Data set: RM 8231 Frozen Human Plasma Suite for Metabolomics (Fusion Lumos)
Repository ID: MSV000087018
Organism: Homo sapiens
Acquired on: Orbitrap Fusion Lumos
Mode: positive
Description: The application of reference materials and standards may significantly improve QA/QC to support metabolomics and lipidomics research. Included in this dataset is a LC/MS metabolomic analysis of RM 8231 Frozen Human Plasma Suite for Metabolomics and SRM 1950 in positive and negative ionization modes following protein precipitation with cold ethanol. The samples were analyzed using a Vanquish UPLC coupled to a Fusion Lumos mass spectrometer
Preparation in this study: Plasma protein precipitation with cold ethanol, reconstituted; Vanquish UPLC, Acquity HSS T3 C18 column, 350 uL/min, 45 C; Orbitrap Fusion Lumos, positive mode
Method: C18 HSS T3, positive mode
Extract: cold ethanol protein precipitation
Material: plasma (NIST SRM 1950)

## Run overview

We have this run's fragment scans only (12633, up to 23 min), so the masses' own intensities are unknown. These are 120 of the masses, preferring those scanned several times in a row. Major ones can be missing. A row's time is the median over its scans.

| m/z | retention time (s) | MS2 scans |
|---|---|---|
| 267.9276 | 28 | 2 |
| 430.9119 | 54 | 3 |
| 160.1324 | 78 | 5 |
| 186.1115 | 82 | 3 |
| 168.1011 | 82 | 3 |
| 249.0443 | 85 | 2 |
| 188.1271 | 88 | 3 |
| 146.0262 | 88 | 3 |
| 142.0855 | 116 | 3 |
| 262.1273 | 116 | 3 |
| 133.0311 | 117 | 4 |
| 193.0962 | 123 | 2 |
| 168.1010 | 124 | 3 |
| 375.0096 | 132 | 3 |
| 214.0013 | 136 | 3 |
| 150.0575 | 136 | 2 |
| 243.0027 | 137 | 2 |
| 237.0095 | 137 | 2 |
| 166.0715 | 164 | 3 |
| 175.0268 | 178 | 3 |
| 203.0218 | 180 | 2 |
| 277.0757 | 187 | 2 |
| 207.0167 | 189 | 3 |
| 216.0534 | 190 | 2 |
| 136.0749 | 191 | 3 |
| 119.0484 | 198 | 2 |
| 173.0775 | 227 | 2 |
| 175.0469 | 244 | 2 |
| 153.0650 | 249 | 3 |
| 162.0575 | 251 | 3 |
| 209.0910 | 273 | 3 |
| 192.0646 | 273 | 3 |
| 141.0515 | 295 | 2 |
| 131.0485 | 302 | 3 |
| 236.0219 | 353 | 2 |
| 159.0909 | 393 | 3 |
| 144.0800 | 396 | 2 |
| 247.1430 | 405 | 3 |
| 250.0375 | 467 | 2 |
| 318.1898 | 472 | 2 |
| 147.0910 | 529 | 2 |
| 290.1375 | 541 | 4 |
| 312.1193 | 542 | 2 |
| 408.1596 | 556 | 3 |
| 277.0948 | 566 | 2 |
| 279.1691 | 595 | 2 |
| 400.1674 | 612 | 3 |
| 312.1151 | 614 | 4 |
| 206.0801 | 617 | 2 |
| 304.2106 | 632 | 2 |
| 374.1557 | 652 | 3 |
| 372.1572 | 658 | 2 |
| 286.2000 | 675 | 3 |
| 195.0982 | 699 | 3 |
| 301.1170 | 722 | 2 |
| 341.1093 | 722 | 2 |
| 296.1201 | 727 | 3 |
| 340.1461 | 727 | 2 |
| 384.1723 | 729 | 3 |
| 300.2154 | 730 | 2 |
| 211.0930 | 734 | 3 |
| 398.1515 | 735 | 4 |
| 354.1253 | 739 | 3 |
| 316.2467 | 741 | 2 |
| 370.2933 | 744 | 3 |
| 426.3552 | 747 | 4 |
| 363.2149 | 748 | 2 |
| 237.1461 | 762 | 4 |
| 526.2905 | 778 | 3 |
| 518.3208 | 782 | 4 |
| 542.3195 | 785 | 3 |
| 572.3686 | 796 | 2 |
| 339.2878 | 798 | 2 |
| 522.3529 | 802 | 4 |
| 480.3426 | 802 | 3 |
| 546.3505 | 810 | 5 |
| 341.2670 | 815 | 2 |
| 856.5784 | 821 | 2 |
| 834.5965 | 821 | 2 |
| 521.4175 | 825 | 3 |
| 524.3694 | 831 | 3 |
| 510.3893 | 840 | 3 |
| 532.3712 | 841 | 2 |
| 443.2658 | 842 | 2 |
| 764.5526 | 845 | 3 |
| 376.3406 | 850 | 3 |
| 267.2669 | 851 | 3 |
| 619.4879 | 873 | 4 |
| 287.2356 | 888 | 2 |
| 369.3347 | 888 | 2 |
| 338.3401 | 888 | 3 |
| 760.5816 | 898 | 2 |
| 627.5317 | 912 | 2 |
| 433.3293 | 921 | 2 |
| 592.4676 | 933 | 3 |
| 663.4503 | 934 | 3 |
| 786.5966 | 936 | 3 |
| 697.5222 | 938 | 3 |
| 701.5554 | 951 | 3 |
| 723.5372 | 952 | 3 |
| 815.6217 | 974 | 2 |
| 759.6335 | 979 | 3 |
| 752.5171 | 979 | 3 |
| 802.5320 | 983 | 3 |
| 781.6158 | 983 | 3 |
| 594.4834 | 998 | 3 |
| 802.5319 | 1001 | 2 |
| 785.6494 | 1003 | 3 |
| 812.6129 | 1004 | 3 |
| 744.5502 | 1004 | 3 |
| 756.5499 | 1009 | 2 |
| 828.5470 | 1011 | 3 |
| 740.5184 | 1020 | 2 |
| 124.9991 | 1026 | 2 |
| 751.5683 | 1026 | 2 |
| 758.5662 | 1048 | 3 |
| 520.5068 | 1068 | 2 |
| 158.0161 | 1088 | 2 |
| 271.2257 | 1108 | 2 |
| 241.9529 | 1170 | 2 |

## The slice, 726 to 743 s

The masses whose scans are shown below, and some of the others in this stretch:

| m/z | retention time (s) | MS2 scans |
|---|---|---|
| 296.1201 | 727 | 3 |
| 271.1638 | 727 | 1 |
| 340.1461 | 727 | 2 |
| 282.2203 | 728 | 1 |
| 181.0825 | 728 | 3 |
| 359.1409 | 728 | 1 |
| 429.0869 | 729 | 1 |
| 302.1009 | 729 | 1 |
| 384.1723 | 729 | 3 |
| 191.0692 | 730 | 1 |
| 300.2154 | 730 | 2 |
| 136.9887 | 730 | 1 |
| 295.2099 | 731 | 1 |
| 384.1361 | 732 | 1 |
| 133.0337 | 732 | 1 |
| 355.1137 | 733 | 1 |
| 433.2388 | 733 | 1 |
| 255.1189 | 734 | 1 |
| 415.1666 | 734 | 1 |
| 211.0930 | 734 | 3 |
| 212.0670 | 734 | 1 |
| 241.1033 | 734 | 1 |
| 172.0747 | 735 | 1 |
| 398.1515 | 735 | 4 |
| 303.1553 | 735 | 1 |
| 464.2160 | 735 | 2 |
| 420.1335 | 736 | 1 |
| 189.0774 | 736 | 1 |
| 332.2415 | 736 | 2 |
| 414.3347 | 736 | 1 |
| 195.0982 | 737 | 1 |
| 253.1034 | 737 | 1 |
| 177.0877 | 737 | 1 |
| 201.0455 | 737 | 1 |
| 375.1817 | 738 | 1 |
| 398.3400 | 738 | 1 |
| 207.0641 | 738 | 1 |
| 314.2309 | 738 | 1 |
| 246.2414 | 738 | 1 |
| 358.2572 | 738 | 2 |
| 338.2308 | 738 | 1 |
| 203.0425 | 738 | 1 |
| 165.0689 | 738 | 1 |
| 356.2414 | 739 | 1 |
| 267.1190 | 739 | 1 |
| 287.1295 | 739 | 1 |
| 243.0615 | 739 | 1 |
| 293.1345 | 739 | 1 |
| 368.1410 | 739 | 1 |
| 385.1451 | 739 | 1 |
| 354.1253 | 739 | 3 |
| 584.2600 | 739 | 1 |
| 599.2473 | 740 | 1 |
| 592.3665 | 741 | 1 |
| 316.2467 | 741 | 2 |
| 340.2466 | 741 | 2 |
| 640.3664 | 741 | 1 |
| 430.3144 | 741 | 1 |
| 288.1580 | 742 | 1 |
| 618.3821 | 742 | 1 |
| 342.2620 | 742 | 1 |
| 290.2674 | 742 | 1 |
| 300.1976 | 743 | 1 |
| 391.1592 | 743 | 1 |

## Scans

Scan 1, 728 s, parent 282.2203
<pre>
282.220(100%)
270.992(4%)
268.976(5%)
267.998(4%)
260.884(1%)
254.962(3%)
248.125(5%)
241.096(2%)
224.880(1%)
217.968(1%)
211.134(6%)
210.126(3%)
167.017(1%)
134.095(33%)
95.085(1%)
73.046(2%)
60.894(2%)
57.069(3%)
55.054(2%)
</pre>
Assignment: Ion formula C20H28N+; adduct and structure open. (p = 0.98).
Peak assignments:
m/z 282.220 precursor
m/z 211.134 C15H17N+•
m/z 210.126 C15H16N+ (C5H12 lost)
m/z 134.095 C9H12N+
m/z 95.085 C7H11+
m/z 57.069 C4H9+
m/z 55.054 C4H7+
Ranked candidates for C20H27N [M+H]+:
N-phenyl-4-(2,4,4-trimethylpentan-2-yl)aniline, CC(C)(C)CC(C)(C)c1ccc(Nc2ccccc2)cc1, p=14%
DBDPA, CC(C)(C)c1ccc(Nc2ccc(C(C)(C)C)cc2)cc1, p=4%
something else, p=82%

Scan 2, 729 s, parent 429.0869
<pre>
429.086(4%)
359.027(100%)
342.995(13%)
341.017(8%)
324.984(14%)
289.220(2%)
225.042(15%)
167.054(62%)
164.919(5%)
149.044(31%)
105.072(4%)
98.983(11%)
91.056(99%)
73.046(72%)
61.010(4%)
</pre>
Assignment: Reads as siloxane background ion. (p = 0.95)

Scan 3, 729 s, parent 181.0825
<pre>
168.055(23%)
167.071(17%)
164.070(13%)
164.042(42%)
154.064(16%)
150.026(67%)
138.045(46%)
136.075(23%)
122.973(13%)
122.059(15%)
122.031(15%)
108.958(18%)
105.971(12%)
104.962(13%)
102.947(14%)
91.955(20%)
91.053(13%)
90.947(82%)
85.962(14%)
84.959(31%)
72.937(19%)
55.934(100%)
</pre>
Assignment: Best ion formula, uncertain: C8H14NaO3+. The call may need more than this one scan. Some main peaks are unassigned, so the spectrum may be mixed.

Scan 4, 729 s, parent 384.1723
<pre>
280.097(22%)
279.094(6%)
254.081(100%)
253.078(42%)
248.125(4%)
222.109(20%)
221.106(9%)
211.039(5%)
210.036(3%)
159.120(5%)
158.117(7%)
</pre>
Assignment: Likely Quetiapine, OCCOCCN1CCN(C2=Nc3ccccc3Sc3ccccc32)CC1 (C21H25N3O2S, [M+H]+). Some main peaks are unassigned, so the spectrum may be mixed.

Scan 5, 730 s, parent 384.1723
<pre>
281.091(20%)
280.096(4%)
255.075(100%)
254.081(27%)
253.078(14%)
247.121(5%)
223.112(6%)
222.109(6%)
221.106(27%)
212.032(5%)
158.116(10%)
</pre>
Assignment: Ion formula C21H26N3O2S+; adduct and structure open. Some main peaks are unassigned, so the spectrum may be mixed.

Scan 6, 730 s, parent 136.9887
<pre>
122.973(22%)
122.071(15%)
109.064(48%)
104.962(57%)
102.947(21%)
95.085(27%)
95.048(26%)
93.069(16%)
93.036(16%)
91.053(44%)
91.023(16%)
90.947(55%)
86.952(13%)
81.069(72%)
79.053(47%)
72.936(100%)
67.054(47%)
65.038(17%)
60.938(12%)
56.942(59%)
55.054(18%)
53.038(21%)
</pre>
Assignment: Probably not a sample metabolite as such: iron adduct ion, FeC2H9O3+. This scan alone may not settle the call. (p = 0.95)

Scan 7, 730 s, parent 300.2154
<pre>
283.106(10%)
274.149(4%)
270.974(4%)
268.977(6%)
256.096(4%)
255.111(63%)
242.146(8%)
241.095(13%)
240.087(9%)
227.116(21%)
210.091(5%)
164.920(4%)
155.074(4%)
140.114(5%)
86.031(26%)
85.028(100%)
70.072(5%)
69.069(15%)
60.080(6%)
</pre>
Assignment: Ion formula C16H30NO4+; adduct and structure open.

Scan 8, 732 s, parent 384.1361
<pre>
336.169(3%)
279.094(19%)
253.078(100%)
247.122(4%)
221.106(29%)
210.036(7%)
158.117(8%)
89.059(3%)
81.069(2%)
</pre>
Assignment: Formula C20H21N3O3S ([M+H]+), rings plus double bonds: 12. No structure assigned.
Peak assignments:
m/z 279.094 C17H15N2S+
m/z 253.078 C15H13N2S+
m/z 221.106 C15H13N2+
m/z 210.036 C13H8NS+
m/z 158.117 C8H16NO2+

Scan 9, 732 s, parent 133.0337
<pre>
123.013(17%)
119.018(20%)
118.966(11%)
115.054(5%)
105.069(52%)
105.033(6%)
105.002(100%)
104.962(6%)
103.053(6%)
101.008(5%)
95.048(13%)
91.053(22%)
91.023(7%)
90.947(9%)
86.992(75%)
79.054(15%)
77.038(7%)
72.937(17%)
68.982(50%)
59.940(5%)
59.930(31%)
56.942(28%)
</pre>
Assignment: Probably not a sample metabolite as such: magnesium adduct ion, MgC3H9O4+. (p = 0.97)

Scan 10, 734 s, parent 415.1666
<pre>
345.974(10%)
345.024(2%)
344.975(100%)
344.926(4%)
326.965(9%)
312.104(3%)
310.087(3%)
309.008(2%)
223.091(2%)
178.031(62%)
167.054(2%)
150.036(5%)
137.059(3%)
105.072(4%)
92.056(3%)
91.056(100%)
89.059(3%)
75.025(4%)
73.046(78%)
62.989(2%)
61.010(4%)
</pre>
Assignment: Best ion formula, uncertain: C22H27N2O4S+.

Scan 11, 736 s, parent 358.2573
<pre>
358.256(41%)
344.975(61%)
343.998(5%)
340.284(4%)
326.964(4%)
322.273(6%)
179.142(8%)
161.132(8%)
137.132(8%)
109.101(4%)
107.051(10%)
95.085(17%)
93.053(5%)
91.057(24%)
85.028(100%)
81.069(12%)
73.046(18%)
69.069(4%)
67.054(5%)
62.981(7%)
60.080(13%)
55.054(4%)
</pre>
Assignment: Lipid: CAR 12:1;O (C19H35NO5, [M+H]+). Only the carbons, unsaturation and extra oxygens of the chain are known.
Peak assignments:
m/z 358.256 precursor
m/z 179.142 C12H19O+
m/z 161.132 C12H17+
m/z 137.132 C10H17+
m/z 109.101 C8H13+
m/z 95.085 C7H11+
m/z 93.053 C3H9O3+
m/z 85.028 C4H5O2+
m/z 81.069 C6H9+
m/z 69.069 C5H9+
m/z 67.054 C5H7+
m/z 60.080 C3H10N+
m/z 55.054 C4H7+

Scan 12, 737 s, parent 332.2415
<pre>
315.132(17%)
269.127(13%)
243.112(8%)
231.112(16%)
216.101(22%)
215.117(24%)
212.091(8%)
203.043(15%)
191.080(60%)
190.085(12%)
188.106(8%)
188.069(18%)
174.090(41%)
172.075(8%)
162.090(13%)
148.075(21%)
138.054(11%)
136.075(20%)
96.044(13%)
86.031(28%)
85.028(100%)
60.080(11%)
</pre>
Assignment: Lipid: CAR 10:0;O (C17H33NO5, [M+H]+). Only the carbons, unsaturation and extra oxygens of the chain are known.
Peak assignments:
m/z 174.090 C11H12NO+
m/z 162.090 C10H12NO+
m/z 148.075 C9H10NO+
m/z 138.054 C7H8NO2+
m/z 136.075 C8H10NO+
m/z 96.044 C5H6NO+
m/z 85.028 C4H5O2+
m/z 60.080 C3H10N+

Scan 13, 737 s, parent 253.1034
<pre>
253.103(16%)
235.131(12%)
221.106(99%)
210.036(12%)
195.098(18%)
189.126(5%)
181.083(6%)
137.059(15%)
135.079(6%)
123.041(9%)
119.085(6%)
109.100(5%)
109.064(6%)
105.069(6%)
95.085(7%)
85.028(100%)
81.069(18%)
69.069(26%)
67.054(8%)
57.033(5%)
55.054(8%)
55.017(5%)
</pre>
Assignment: Best ion formula, uncertain: C11H18NaO5+. This ion alone may not settle the call. (p = 0.71).
Peak assignments:
m/z 253.103 precursor
m/z 195.098 C9H16NaO3+ (C2H2O2 lost)
m/z 181.083 C8H14NaO3+ (C3H4O2 lost)
m/z 137.059 C8H9O2+
m/z 135.079 C9H11O+
m/z 123.041 C5H8NaO2+
m/z 119.085 C9H11+
m/z 109.100 C8H13+
m/z 109.064 C7H9O+
m/z 105.069 C8H9+
m/z 95.085 C7H11+
m/z 85.028 C4H5O2+
m/z 81.069 C6H9+
m/z 69.069 C5H9+
m/z 67.054 C5H7+
m/z 57.033 C3H5O+
m/z 55.054 C4H7+
m/z 55.017 C3H3O+

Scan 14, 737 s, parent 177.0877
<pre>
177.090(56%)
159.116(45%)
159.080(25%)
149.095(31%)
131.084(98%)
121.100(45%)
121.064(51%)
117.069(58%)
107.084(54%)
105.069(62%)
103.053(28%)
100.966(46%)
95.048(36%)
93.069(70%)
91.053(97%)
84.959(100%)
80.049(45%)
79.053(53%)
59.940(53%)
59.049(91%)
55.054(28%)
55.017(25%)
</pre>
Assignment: Ion formula C11H13O2+; adduct and structure open. (p = 0.92).
Peak assignments:
m/z 177.090 precursor
m/z 159.080 C11H11O+ (H2O lost)
m/z 149.095 C10H13O+ (CO lost)
m/z 131.084 C10H11+ (CH2O2 lost)
m/z 121.100 C9H13+ (C2O2 lost)
m/z 121.064 C8H9O+ (C3H4O lost)
m/z 117.069 C9H9+ (C2H4O2 lost)
m/z 107.084 C8H11+ (C3H2O2 lost)
m/z 105.069 C8H9+ (C3H4O2 lost)
m/z 103.053 C8H7+ (C3H6O2 lost)
m/z 95.048 C6H7O+ (C5H6O lost)
m/z 93.069 C7H9+ (C4H4O2 lost)
m/z 91.053 C7H7+ (C4H6O2 lost)
m/z 79.053 C6H7+ (C5H6O2 lost)
m/z 59.049 C3H7O+
m/z 55.054 C4H7+
m/z 55.017 C3H3O+

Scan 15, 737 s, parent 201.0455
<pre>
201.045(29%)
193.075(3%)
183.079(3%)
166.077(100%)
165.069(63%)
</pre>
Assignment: Tentatively 4-Chlorobenzhydrol, OC(c1ccccc1)c1ccc(Cl)cc1 (C13H11ClO, [M+H-H2O]+). (p = 0.56). Likely class: Benzene and substituted derivatives.
Peak assignments:
m/z 201.045 precursor
m/z 166.077 C13H10+•
m/z 165.069 C13H9+ (HCl lost)
Ranked candidates for C13H11ClO [M+H-H2O]+:
4-Chlorobenzhydrol, OC(c1ccccc1)c1ccc(Cl)cc1, p=56%
something else, p=44%

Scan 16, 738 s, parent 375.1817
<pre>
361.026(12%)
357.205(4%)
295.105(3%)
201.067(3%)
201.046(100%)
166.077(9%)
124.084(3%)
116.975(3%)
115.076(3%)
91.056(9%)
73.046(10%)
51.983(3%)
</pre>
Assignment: Likely Hydroxyzine, OCCOCCN1CCN(C(c2ccccc2)c2ccc(Cl)cc2)CC1 (C21H27ClN2O2, [M+H]+). (p = 0.74). Likely class: Benzene and substituted derivatives.
Peak assignments:
m/z 201.046 C13H10Cl+ (piece *C(c1ccccc1)c1ccc(Cl)cc1)
Ranked candidates for C21H27ClN2O2 [M+H]+:
Hydroxyzine, OCCOCCN1CCN(C(c2ccccc2)c2ccc(Cl)cc2)CC1, p=74%
something else, p=26%

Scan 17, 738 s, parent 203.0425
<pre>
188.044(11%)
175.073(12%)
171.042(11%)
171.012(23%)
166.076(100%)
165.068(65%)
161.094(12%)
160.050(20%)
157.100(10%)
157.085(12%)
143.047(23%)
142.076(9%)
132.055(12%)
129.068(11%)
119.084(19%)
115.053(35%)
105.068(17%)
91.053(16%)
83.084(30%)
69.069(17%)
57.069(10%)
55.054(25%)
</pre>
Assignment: By mass alone: 55.054 C4H7+.

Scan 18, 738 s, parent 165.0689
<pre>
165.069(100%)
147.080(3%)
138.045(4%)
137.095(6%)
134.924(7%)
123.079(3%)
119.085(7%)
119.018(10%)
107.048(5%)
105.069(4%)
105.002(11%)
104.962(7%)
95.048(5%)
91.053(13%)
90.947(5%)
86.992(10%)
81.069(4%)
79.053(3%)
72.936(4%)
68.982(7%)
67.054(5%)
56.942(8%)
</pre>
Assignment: Best ion formula, uncertain: C13H9+. This scan alone may not settle the call.

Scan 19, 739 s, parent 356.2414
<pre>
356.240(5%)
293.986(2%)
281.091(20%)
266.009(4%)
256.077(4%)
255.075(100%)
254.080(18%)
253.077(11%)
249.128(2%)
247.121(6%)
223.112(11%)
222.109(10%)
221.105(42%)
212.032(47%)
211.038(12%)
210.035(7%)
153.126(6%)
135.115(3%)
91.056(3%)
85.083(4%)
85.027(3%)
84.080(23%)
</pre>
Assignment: Ion formula C19H34NO5+; adduct and structure open. This scan alone may not settle the call. Some main peaks are unassigned, so the spectrum may be mixed.

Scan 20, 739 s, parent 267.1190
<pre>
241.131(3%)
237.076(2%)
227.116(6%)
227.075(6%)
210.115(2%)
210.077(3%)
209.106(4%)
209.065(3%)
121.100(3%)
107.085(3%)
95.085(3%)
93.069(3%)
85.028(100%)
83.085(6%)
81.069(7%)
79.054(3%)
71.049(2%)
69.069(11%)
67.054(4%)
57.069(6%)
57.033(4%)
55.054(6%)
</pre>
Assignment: Best ion formula, uncertain: C12H20NaO5+. This ion alone may not settle the call. (p = 0.67).
Peak assignments:
m/z 85.028 C4H5O2+
m/z 83.085 C6H11+
m/z 81.069 C6H9+
m/z 69.069 C5H9+
m/z 67.054 C5H7+
m/z 57.069 C4H9+
m/z 55.054 C4H7+

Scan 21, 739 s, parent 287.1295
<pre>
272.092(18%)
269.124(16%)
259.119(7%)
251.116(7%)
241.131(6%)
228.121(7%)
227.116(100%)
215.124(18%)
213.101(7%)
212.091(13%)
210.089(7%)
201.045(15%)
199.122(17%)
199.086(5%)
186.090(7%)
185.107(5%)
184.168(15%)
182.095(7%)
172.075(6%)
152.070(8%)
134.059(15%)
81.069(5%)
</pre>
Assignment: By mass alone: 81.069 C6H9+.

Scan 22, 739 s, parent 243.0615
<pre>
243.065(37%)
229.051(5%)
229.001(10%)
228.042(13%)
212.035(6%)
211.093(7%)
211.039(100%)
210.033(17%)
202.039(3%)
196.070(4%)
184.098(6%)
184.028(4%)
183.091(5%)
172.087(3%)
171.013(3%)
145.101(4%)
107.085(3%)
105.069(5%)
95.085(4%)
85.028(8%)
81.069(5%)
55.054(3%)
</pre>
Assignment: Best ion formula, uncertain: C12H12NaO4+. This ion alone may not settle the call. Some main peaks are unassigned, so the spectrum may be mixed.

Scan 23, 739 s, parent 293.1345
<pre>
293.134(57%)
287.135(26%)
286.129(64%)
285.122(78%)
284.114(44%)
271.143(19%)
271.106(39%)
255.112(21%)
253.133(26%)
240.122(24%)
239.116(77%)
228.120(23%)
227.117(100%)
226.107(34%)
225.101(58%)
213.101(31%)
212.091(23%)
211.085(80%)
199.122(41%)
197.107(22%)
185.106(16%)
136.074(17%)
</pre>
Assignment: Best ion formula, uncertain: C14H22NaO5+. This scan alone may not settle the call. Some main peaks are unassigned, so the spectrum may be mixed.

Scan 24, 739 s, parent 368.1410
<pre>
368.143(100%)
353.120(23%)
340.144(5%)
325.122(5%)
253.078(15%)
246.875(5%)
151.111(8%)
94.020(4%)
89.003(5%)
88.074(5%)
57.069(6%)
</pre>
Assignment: Neutral losses: CO to 340.144. By mass alone: 151.111 C10H15O+, 57.069 C4H9+.

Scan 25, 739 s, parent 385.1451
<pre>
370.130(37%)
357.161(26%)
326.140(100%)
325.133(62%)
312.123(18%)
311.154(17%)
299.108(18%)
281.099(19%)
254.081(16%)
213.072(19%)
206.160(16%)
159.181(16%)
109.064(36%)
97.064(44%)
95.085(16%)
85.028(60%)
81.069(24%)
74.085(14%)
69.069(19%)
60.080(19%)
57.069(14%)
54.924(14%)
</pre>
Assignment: By mass alone: 109.064 C7H9O+, 97.064 C6H9O+, 95.085 C7H11+, 85.028 C4H5O2+, 81.069 C6H9+, 69.069 C5H9+, 60.080 C3H10N+, 57.069 C4H9+.

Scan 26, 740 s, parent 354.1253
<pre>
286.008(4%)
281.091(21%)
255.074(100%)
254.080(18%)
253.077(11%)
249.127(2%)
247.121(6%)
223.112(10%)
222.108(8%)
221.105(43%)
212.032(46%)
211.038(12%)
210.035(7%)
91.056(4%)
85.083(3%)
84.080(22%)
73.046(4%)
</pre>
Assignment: Ion formula C19H20N3O2S+; adduct and structure open. This scan alone may not settle the call. Some main peaks are unassigned, so the spectrum may be mixed.

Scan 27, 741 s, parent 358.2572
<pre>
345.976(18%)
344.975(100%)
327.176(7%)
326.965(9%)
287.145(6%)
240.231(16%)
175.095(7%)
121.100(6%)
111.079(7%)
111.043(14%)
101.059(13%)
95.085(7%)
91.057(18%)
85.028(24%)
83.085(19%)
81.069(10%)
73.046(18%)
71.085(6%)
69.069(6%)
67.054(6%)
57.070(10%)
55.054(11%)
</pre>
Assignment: Ion formula C19H36NO5+; adduct and structure open. This scan alone may not settle the call. Some main peaks are unassigned, so the spectrum may be mixed.

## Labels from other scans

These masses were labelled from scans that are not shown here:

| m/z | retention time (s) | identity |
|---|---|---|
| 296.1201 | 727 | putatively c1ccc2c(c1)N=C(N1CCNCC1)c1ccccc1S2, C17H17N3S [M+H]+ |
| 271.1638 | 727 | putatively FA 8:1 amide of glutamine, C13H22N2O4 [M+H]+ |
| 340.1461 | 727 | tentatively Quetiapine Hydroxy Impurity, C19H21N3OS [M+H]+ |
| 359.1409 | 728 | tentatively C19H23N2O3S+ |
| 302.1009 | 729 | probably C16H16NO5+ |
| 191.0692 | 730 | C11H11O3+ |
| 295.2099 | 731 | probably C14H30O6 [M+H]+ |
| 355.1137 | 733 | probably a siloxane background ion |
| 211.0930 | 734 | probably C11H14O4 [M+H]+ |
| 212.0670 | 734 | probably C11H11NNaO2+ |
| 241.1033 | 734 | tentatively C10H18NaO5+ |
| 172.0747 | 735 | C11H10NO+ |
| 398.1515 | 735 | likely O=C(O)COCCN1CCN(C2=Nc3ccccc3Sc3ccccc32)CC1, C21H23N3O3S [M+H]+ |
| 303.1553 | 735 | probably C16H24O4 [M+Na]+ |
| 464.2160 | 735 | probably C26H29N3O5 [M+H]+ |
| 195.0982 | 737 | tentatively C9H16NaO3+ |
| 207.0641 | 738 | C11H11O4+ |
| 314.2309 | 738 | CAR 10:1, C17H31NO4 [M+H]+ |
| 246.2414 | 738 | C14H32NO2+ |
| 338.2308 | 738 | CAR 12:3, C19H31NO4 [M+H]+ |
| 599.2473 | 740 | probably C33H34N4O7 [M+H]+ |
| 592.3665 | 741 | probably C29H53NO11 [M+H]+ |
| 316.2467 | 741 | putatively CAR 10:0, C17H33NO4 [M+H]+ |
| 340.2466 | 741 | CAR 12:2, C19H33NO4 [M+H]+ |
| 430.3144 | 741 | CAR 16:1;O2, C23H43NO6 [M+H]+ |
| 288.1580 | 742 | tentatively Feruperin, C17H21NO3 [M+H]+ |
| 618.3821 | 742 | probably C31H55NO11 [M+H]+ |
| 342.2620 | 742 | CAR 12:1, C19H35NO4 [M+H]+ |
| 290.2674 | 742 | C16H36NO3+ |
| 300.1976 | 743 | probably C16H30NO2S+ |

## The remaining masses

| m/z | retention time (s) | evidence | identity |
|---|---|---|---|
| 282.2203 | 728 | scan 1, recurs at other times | C20H28N+ (perhaps background, or a peak's tail) |
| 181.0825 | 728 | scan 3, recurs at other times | tentatively C8H14NaO3+ (the spectrum may be mixed) (perhaps background, or a peak's tail) |
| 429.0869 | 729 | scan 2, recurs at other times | probably a siloxane background ion (perhaps background, or a peak's tail) |
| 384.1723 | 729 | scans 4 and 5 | likely Quetiapine, C21H25N3O2S [M+H]+ (the spectrum may be mixed) |
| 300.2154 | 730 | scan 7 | probably C16H30NO4+ |
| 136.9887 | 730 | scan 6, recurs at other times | probably an iron adduct ion (perhaps background, or a peak's tail) |
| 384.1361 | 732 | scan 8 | probably C20H21N3O3S [M+H]+ |
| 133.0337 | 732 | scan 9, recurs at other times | probably a magnesium adduct ion (perhaps background, or a peak's tail) |
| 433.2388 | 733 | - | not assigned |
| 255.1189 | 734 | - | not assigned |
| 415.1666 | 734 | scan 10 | tentatively C22H27N2O4S+ |
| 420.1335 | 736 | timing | probably [M+Na]+ of the molecule that gives 398.1515 (likely O=C(O)COCCN1CCN(C2=Nc3ccccc3Sc3ccccc32)CC1) |
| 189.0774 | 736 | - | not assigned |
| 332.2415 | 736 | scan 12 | CAR 10:0;O, C17H33NO5 [M+H]+ |
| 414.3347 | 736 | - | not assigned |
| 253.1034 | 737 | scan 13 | tentatively C11H18NaO5+ |
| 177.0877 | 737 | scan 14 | C11H13O2+ |
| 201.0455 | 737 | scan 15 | tentatively 4-Chlorobenzhydrol, C13H11ClO [M+H-H2O]+ |
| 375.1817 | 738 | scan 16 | likely Hydroxyzine, C21H27ClN2O2 [M+H]+ |
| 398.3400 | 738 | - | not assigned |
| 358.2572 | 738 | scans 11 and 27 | CAR 12:1;O, C19H35NO5 [M+H]+ |
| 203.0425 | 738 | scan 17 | not assigned |
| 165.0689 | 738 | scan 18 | tentatively C13H9+ |
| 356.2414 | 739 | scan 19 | probably C19H34NO5+ (the spectrum may be mixed) |
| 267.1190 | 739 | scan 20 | tentatively C12H20NaO5+ |
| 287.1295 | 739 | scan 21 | not assigned |
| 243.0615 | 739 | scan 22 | tentatively C12H12NaO4+ (the spectrum may be mixed) |
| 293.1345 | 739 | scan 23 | tentatively C14H22NaO5+ (the spectrum may be mixed) |
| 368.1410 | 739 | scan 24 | not assigned |
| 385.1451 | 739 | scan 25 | not assigned |
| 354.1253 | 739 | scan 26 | probably C19H20N3O2S+ (the spectrum may be mixed) |
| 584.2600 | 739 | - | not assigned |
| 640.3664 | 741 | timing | probably [M+Na]+ of the molecule that gives 618.3821 (C31H55NO11) |
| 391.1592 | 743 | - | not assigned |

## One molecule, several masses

- At 735 s, 2 masses probably come from one molecule, likely O=C(O)COCCN1CCN(C2=Nc3ccccc3Sc3ccccc32)CC1 (C21H23N3O3S): 398.1515 [M+H]+ and 420.1335 [M+Na]+.
- At 742 s, 2 masses probably come from one molecule, C31H55NO11: 618.3821 [M+H]+ and 640.3664 [M+Na]+.